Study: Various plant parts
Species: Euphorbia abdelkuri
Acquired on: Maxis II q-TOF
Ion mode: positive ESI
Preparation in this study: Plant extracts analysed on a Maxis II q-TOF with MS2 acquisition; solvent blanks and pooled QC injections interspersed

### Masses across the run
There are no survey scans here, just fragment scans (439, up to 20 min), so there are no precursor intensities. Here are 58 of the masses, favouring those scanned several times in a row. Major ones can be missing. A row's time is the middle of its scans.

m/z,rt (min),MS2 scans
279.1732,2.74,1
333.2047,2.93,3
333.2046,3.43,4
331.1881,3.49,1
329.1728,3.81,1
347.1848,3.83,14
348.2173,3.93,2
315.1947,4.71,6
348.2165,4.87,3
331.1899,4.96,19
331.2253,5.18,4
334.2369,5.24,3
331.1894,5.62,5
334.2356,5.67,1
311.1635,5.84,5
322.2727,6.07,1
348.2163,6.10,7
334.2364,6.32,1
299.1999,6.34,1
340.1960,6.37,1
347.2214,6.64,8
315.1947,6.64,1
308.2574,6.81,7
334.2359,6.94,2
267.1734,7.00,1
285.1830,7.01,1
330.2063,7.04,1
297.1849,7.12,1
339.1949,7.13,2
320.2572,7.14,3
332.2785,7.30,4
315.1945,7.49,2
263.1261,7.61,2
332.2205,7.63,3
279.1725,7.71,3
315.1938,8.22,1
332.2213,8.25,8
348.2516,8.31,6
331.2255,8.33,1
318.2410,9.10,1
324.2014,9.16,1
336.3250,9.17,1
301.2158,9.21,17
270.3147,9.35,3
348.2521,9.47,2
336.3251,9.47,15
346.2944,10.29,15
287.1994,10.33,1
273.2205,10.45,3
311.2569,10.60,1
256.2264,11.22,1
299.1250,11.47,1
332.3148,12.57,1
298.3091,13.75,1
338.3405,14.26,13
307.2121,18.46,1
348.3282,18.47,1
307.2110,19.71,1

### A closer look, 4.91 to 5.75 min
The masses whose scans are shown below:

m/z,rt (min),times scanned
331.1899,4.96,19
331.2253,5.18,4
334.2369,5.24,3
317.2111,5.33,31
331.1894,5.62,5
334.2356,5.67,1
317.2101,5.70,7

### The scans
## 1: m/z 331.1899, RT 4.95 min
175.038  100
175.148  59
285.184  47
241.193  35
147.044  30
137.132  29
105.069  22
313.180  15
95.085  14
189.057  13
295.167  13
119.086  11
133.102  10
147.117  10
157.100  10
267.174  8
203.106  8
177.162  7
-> Ion C20H27O4+, likely [M+H]+ of C20H26O4; structure open. Estimated probability 0.86.
Annotated peaks:
95.085 C7H11+
105.069 C8H9+
119.086 C9H11+
133.102 C10H13+
137.132 C10H17+
147.044 C9H7O2+
147.117 C11H15+
157.100 C12H13+
175.038 C10H7O3+
175.148 C13H19+
177.162 C13H21+
203.106 C13H15O2+
241.193 C18H25+ loss of C2H2O4
267.174 C19H23O+ loss of CH2O2 + H2O
285.184 C19H25O2+ loss of CH2O2
295.167 C20H23O2+ loss of 2 H2O
313.180 C20H25O3+ loss of H2O

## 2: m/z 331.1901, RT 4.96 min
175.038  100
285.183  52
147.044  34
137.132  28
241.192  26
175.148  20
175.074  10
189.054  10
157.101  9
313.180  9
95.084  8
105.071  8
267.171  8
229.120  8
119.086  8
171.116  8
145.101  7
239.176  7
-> Ion C20H27O4+, likely [M+H]+ of C20H26O4; structure open. Estimated probability 0.87.
Annotated peaks:
95.084 C7H11+
105.071 C8H9+
119.086 C9H11+
137.132 C10H17+
145.101 C11H13+
147.044 C9H7O2+
157.101 C12H13+
171.116 C13H15+
175.038 C10H7O3+
175.074 C11H11O2+
175.148 C13H19+
189.054 C11H9O3+
229.120 C15H17O2+
239.176 C18H23+ loss of C2H4O4
241.192 C18H25+ loss of C2H2O4
267.171 C19H23O+ loss of CH2O2 + H2O
285.183 C19H25O2+ loss of CH2O2
313.180 C20H25O3+ loss of H2O

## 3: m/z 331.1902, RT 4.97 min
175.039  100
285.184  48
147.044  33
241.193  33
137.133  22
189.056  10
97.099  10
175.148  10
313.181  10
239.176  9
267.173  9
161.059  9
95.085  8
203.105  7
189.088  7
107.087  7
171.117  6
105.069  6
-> Ion C20H27O4+, likely [M+H]+ of C20H26O4; structure open. Estimated probability 0.87.
Annotated peaks:
95.085 C7H11+
97.099 C7H13+
105.069 C8H9+
137.133 C10H17+
147.044 C9H7O2+
161.059 C10H9O2+
171.117 C13H15+
175.039 C10H7O3+
175.148 C13H19+
189.056 C11H9O3+
189.088 C12H13O2+
203.105 C13H15O2+
241.193 C18H25+ loss of C2H2O4
267.173 C19H23O+ loss of CH2O2 + H2O
285.184 C19H25O2+ loss of CH2O2
313.181 C20H25O3+ loss of H2O

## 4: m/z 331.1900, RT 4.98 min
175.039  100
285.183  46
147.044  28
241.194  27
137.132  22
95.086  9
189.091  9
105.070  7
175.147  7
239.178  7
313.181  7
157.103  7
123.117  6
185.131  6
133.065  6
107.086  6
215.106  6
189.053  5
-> Ion C20H27O4+, likely [M+H]+ of C20H26O4; structure open. Estimated probability 0.87.
Annotated peaks:
95.086 C7H11+
105.070 C8H9+
107.086 C8H11+
123.117 C9H15+
133.065 C9H9O+
137.132 C10H17+
147.044 C9H7O2+
157.103 C12H13+
175.039 C10H7O3+
175.147 C13H19+
185.131 C14H17+
189.053 C11H9O3+
189.091 C12H13O2+
215.106 C14H15O2+
239.178 C18H23+ loss of C2H4O4
241.194 C18H25+ loss of C2H2O4
285.183 C19H25O2+ loss of CH2O2
313.181 C20H25O3+ loss of H2O

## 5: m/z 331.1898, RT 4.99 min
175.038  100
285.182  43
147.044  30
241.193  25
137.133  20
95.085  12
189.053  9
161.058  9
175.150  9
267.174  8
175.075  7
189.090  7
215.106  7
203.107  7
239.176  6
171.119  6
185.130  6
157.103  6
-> Ion C20H27O4+, likely [M+H]+ of C20H26O4; structure open. Estimated probability 0.87.
Annotated peaks:
95.085 C7H11+
137.133 C10H17+
147.044 C9H7O2+
161.058 C10H9O2+
175.038 C10H7O3+
175.075 C11H11O2+
175.150 C13H19+
189.053 C11H9O3+
189.090 C12H13O2+
203.107 C13H15O2+
215.106 C14H15O2+
241.193 C18H25+ loss of C2H2O4
267.174 C19H23O+ loss of CH2O2 + H2O
285.182 C19H25O2+ loss of CH2O2

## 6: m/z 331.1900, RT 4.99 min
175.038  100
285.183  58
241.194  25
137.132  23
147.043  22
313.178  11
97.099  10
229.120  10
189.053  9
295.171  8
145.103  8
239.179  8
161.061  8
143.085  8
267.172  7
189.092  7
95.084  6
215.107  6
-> Ion C20H27O4+, likely [M+H]+ of C20H26O4; structure open. Estimated probability 0.87.
Annotated peaks:
95.084 C7H11+
97.099 C7H13+
137.132 C10H17+
143.085 C11H11+
145.103 C11H13+
147.043 C9H7O2+
161.061 C10H9O2+
175.038 C10H7O3+
189.053 C11H9O3+
189.092 C12H13O2+
215.107 C14H15O2+
229.120 C15H17O2+
239.179 C18H23+ loss of C2H4O4
241.194 C18H25+ loss of C2H2O4
267.172 C19H23O+ loss of CH2O2 + H2O
285.183 C19H25O2+ loss of CH2O2
295.171 C20H23O2+ loss of 2 H2O
313.178 C20H25O3+ loss of H2O

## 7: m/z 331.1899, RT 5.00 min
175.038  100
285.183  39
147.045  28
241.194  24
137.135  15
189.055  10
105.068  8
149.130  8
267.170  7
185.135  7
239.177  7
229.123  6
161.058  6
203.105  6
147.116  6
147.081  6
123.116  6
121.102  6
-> Ion C20H27O4+, likely [M+H]+ of C20H26O4; structure open. Estimated probability 0.86.
Annotated peaks:
105.068 C8H9+
121.102 C9H13+
123.116 C9H15+
147.045 C9H7O2+
147.081 C10H11O+
147.116 C11H15+
161.058 C10H9O2+
175.038 C10H7O3+
189.055 C11H9O3+
203.105 C13H15O2+
229.123 C15H17O2+
239.177 C18H23+ loss of C2H4O4
241.194 C18H25+ loss of C2H2O4
285.183 C19H25O2+ loss of CH2O2

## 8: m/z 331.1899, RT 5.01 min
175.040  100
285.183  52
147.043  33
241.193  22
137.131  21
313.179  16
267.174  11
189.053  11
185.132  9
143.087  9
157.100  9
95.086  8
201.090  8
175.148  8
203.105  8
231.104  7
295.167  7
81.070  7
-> Ion C20H27O4+, likely [M+H]+ of C20H26O4; structure open. Estimated probability 0.86.
Annotated peaks:
81.070 C6H9+
95.086 C7H11+
137.131 C10H17+
143.087 C11H11+
147.043 C9H7O2+
157.100 C12H13+
175.040 C10H7O3+
175.148 C13H19+
185.132 C14H17+
189.053 C11H9O3+
201.090 C13H13O2+
203.105 C13H15O2+
231.104 C14H15O3+
241.193 C18H25+ loss of C2H2O4
267.174 C19H23O+ loss of CH2O2 + H2O
285.183 C19H25O2+ loss of CH2O2
295.167 C20H23O2+ loss of 2 H2O
313.179 C20H25O3+ loss of H2O

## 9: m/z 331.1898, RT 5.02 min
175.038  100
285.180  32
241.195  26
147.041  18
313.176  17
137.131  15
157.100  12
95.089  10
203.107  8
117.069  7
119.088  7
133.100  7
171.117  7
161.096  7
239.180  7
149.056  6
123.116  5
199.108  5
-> Ion C20H27O4+, likely [M+H]+ of C20H26O4; structure open. Estimated probability 0.84.
Annotated peaks:
117.069 C9H9+
123.116 C9H15+
133.100 C10H13+
137.131 C10H17+
157.100 C12H13+
161.096 C11H13O+
171.117 C13H15+
175.038 C10H7O3+
203.107 C13H15O2+
239.180 C18H23+ loss of C2H4O4
241.195 C18H25+ loss of C2H2O4
313.176 C20H25O3+ loss of H2O

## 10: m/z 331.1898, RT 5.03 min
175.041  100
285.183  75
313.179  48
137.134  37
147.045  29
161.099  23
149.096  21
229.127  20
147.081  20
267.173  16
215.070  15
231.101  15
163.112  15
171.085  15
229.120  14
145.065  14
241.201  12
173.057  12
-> Ion C20H27O4+, likely [M+H]+ of C20H26O4; structure open. This scan alone may not settle the call. Estimated probability 0.81.
Annotated peaks:
137.134 C10H17+
145.065 C10H9O+
147.045 C9H7O2+
147.081 C10H11O+
149.096 C10H13O+
163.112 C11H15O+
215.070 C13H11O3+
229.120 C15H17O2+
231.101 C14H15O3+
267.173 C19H23O+ loss of CH2O2 + H2O
285.183 C19H25O2+ loss of CH2O2
313.179 C20H25O3+ loss of H2O

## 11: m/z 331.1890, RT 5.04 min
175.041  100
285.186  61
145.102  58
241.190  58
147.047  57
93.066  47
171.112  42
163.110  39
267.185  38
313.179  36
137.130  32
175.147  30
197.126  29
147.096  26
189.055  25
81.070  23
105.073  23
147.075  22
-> The ion is C20H27O4+. Much of the strong signal is not assigned to this ion.

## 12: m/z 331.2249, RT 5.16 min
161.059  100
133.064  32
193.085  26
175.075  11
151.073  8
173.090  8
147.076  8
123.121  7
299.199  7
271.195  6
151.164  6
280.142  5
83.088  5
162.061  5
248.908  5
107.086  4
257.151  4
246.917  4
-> Ion C21H31O3+, likely [M+H]+ of C21H30O3; structure open. Estimated probability 0.85.
Annotated peaks:
107.086 C8H11+
133.064 C9H9O+
151.073 C9H11O2+
161.059 C10H9O2+
175.075 C11H11O2+
193.085 C11H13O3+
257.151 C17H21O2+ loss of C4H10O
299.199 C20H27O2+ loss of CH4O

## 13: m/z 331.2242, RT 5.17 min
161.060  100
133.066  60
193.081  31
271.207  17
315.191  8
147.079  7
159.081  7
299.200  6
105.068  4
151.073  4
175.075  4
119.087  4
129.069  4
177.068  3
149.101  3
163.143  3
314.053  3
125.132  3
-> Ion C21H31O3+, likely [M+H]+ of C21H30O3; structure open. Estimated probability 0.74.
Annotated peaks:
133.066 C9H9O+
147.079 C10H11O+
151.073 C9H11O2+
159.081 C11H11O+
161.060 C10H9O2+
175.075 C11H11O2+
271.207 C19H27O+ loss of C2H4O2
299.200 C20H27O2+ loss of CH4O
315.191 C20H27O3+ loss of CH4

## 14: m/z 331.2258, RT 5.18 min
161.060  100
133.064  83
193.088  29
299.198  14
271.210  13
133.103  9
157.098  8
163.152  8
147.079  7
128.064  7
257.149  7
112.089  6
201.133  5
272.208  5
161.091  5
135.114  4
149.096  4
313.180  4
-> Ion C21H31O3+, likely [M+H]+ of C21H30O3; structure open. This scan alone may not settle the call. Estimated probability 0.76.
Annotated peaks:
133.064 C9H9O+
147.079 C10H11O+
149.096 C10H13O+
161.060 C10H9O2+
193.088 C11H13O3+
299.198 C20H27O2+ loss of CH4O

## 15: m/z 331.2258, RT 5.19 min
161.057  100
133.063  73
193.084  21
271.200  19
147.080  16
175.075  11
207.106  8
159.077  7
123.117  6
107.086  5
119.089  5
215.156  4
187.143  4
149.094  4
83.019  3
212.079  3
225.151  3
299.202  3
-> Ion C21H31O3+, likely [M+H]+ of C21H30O3; structure open. This scan alone may not settle the call. Estimated probability 0.76.
Annotated peaks:
107.086 C8H11+
123.117 C9H15+
133.063 C9H9O+
147.080 C10H11O+
175.075 C11H11O2+
193.084 C11H13O3+

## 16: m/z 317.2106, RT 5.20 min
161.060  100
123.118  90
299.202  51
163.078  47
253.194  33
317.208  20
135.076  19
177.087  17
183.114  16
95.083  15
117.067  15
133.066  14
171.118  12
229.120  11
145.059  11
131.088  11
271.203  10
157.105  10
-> Reads as calcium adduct ion (CaC17H34ONa+). Estimated probability 0.57.

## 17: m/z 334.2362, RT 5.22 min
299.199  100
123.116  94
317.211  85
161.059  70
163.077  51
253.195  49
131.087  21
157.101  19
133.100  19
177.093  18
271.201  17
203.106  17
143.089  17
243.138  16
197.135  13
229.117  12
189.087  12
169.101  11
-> Ion C20H32NO3+, likely [M+NH4]+ of C20H28O3; structure open. Estimated probability 0.98.
Annotated peaks:
123.116 C9H15+
133.100 C10H13+
157.101 C12H13+
161.059 C10H9O2+
169.101 C13H13+
177.093 C11H13O2+
203.106 C13H15O2+
253.195 C19H25+
299.199 C20H27O2+ loss of H2O + NH3
317.211 C20H29O3+ loss of NH3

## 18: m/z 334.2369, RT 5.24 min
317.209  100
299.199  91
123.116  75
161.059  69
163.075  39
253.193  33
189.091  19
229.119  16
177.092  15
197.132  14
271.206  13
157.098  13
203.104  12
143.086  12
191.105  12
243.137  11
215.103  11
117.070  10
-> Ion C20H32NO3+, likely [M+NH4]+ of C20H28O3; structure open. Estimated probability 0.99.
Annotated peaks:
117.070 C9H9+
123.116 C9H15+
143.086 C11H11+
161.059 C10H9O2+
163.075 C10H11O2+
177.092 C11H13O2+
189.091 C12H13O2+
191.105 C12H15O2+
203.104 C13H15O2+
253.193 C19H25+
271.206 C19H27O+ loss of CH5NO2
299.199 C20H27O2+ loss of H2O + NH3
317.209 C20H29O3+ loss of NH3

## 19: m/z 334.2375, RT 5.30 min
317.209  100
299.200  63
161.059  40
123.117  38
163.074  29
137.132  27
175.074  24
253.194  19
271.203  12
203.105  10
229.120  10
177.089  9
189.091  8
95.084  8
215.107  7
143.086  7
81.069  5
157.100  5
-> The ion is C20H32NO3+. Estimated probability 1.00.
Annotated peaks:
81.069 C6H9+
95.084 C7H11+
123.117 C9H15+
137.132 C10H17+
143.086 C11H11+
157.100 C12H13+
161.059 C10H9O2+
163.074 C10H11O2+
175.074 C11H11O2+
177.089 C11H13O2+
189.091 C12H13O2+
203.105 C13H15O2+
253.194 C19H25+
271.203 C19H27O+ loss of CH5NO2
299.200 C20H27O2+ loss of H2O + NH3
317.209 C20H29O3+ loss of NH3

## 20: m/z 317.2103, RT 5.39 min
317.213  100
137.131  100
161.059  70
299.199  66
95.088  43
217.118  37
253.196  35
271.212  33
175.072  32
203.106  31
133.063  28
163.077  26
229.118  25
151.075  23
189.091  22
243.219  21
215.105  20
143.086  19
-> The ion is C20H29O3+. Estimated probability 0.93.
Structure candidates for C20H28O3 [M+H]+, most likely first:
14% CC1=C2C=C3CCC4C(C)(C)CCCC4(C)C3C(O)C2OC1=O
86% other
Annotated peaks:
133.063 C9H9O+
137.131 C10H17+
143.086 C11H11+
151.075 C9H11O2+
161.059 C10H9O2+
189.091 C12H13O2+
203.106 C13H15O2+
215.105 C14H15O2+
253.196 C19H25+ loss of CH2O2 + H2O
299.199 C20H27O2+ loss of H2O
317.213 precursor

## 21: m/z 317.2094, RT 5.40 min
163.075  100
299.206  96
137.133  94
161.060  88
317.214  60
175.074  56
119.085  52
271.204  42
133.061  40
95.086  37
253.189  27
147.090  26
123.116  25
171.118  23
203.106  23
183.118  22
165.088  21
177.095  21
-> Reads as calcium adduct ion (CaC17H34ONa+). Estimated probability 0.57.

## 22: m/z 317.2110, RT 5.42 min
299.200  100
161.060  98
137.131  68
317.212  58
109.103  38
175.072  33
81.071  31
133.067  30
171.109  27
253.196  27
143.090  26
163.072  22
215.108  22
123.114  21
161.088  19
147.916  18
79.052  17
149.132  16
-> The ion is C20H29O3+. Estimated probability 0.98.
Annotated peaks:
81.071 C6H9+
109.103 C8H13+
137.131 C10H17+
149.132 C11H17+
161.060 C10H9O2+
215.108 C14H15O2+
253.196 C19H25+ loss of CH2O2 + H2O
299.200 C20H27O2+ loss of H2O
317.212 precursor

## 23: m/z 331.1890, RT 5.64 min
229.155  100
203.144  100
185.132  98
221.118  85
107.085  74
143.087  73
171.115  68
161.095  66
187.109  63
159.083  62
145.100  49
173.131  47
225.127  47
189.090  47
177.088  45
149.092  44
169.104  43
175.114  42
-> Ion formula probably C20H27O4+. Estimated probability 0.72.
Annotated peaks:
107.085 C8H11+
143.087 C11H11+
145.100 C11H13+
161.095 C11H13O+
171.115 C13H15+
173.131 C13H17+
185.132 C14H17+
187.109 C13H15O+
189.090 C12H13O2+
203.144 C14H19O+
221.118 C13H17O3+
225.127 C16H17O+

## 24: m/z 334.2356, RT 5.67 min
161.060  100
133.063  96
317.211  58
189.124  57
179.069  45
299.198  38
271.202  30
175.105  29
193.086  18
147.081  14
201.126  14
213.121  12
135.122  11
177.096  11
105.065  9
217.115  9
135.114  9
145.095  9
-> Ion C20H32NO3+, likely [M+NH4]+ of C20H28O3; structure open. Estimated probability 0.90.
Annotated peaks:
147.081 C10H11O+
161.060 C10H9O2+
179.069 C10H11O3+
193.086 C11H13O3+
201.126 C14H17O+
271.202 C19H27O+ loss of CH5NO2
299.198 C20H27O2+ loss of H2O + NH3
317.211 C20H29O3+ loss of NH3

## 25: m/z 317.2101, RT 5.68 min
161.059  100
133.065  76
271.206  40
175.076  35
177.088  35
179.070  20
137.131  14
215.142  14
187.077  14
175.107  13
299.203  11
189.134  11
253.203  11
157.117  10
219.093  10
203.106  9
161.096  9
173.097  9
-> The ion is C20H29O3+. Estimated probability 0.99.
Annotated peaks:
133.065 C9H9O+
137.131 C10H17+
161.059 C10H9O2+
161.096 C11H13O+
173.097 C12H13O+
175.076 C11H11O2+
179.070 C10H11O3+
187.077 C12H11O2+
203.106 C13H15O2+
215.142 C15H19O+
271.206 C19H27O+ loss of CH2O2
299.203 C20H27O2+ loss of H2O

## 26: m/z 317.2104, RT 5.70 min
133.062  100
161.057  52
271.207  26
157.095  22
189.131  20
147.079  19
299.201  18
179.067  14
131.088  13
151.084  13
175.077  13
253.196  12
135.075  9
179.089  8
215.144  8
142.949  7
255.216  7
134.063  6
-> Ion formula probably C20H29O3+. Much of the strong signal is not assigned to this ion.

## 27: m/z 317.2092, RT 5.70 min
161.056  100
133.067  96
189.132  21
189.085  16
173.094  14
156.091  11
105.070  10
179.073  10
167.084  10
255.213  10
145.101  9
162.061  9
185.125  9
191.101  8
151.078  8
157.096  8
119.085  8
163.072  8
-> Ion formula probably C20H29O3+. Much of the strong signal is not assigned to this ion.

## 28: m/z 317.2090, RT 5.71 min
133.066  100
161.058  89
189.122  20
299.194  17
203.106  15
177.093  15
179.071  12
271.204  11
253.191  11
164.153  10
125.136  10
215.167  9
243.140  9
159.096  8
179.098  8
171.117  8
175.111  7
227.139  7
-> Ion C20H29O3+, likely [M+H]+ of C20H28O3; structure open. Estimated probability 0.84.
Annotated peaks:
133.066 C9H9O+
161.058 C10H9O2+
171.117 C13H15+
175.111 C12H15O+
179.071 C10H11O3+
203.106 C13H15O2+
243.140 C16H19O2+ loss of C4H10O
271.204 C19H27O+ loss of CH2O2

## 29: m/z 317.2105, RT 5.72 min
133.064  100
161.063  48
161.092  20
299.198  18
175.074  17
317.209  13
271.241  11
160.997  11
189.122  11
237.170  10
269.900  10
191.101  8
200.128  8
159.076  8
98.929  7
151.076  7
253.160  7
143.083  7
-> Ion C20H29O3+, likely [M+H]+ of C20H28O3; structure open. This scan alone may not settle the call. Estimated probability 0.90.
Annotated peaks:
133.064 C9H9O+
151.076 C9H11O2+
175.074 C11H11O2+
253.160 C18H21O+
299.198 C20H27O2+ loss of H2O
317.209 precursor

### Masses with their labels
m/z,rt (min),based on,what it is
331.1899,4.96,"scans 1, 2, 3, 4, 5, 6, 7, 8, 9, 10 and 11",probably C20H26O4 [M+H]+
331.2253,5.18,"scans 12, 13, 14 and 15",probably C21H30O3 [M+H]+
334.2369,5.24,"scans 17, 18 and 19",probably C20H28O3 [M+NH4]+
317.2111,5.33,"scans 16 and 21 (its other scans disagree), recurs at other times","probably a calcium adduct ion (perhaps background, or a peak's tail)"
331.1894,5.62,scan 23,tentatively C20H27O4+
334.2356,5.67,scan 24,probably C20H28O3 [M+NH4]+
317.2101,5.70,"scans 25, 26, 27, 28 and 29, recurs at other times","probably C20H28O3 [M+H]+ (perhaps background, or a peak's tail)"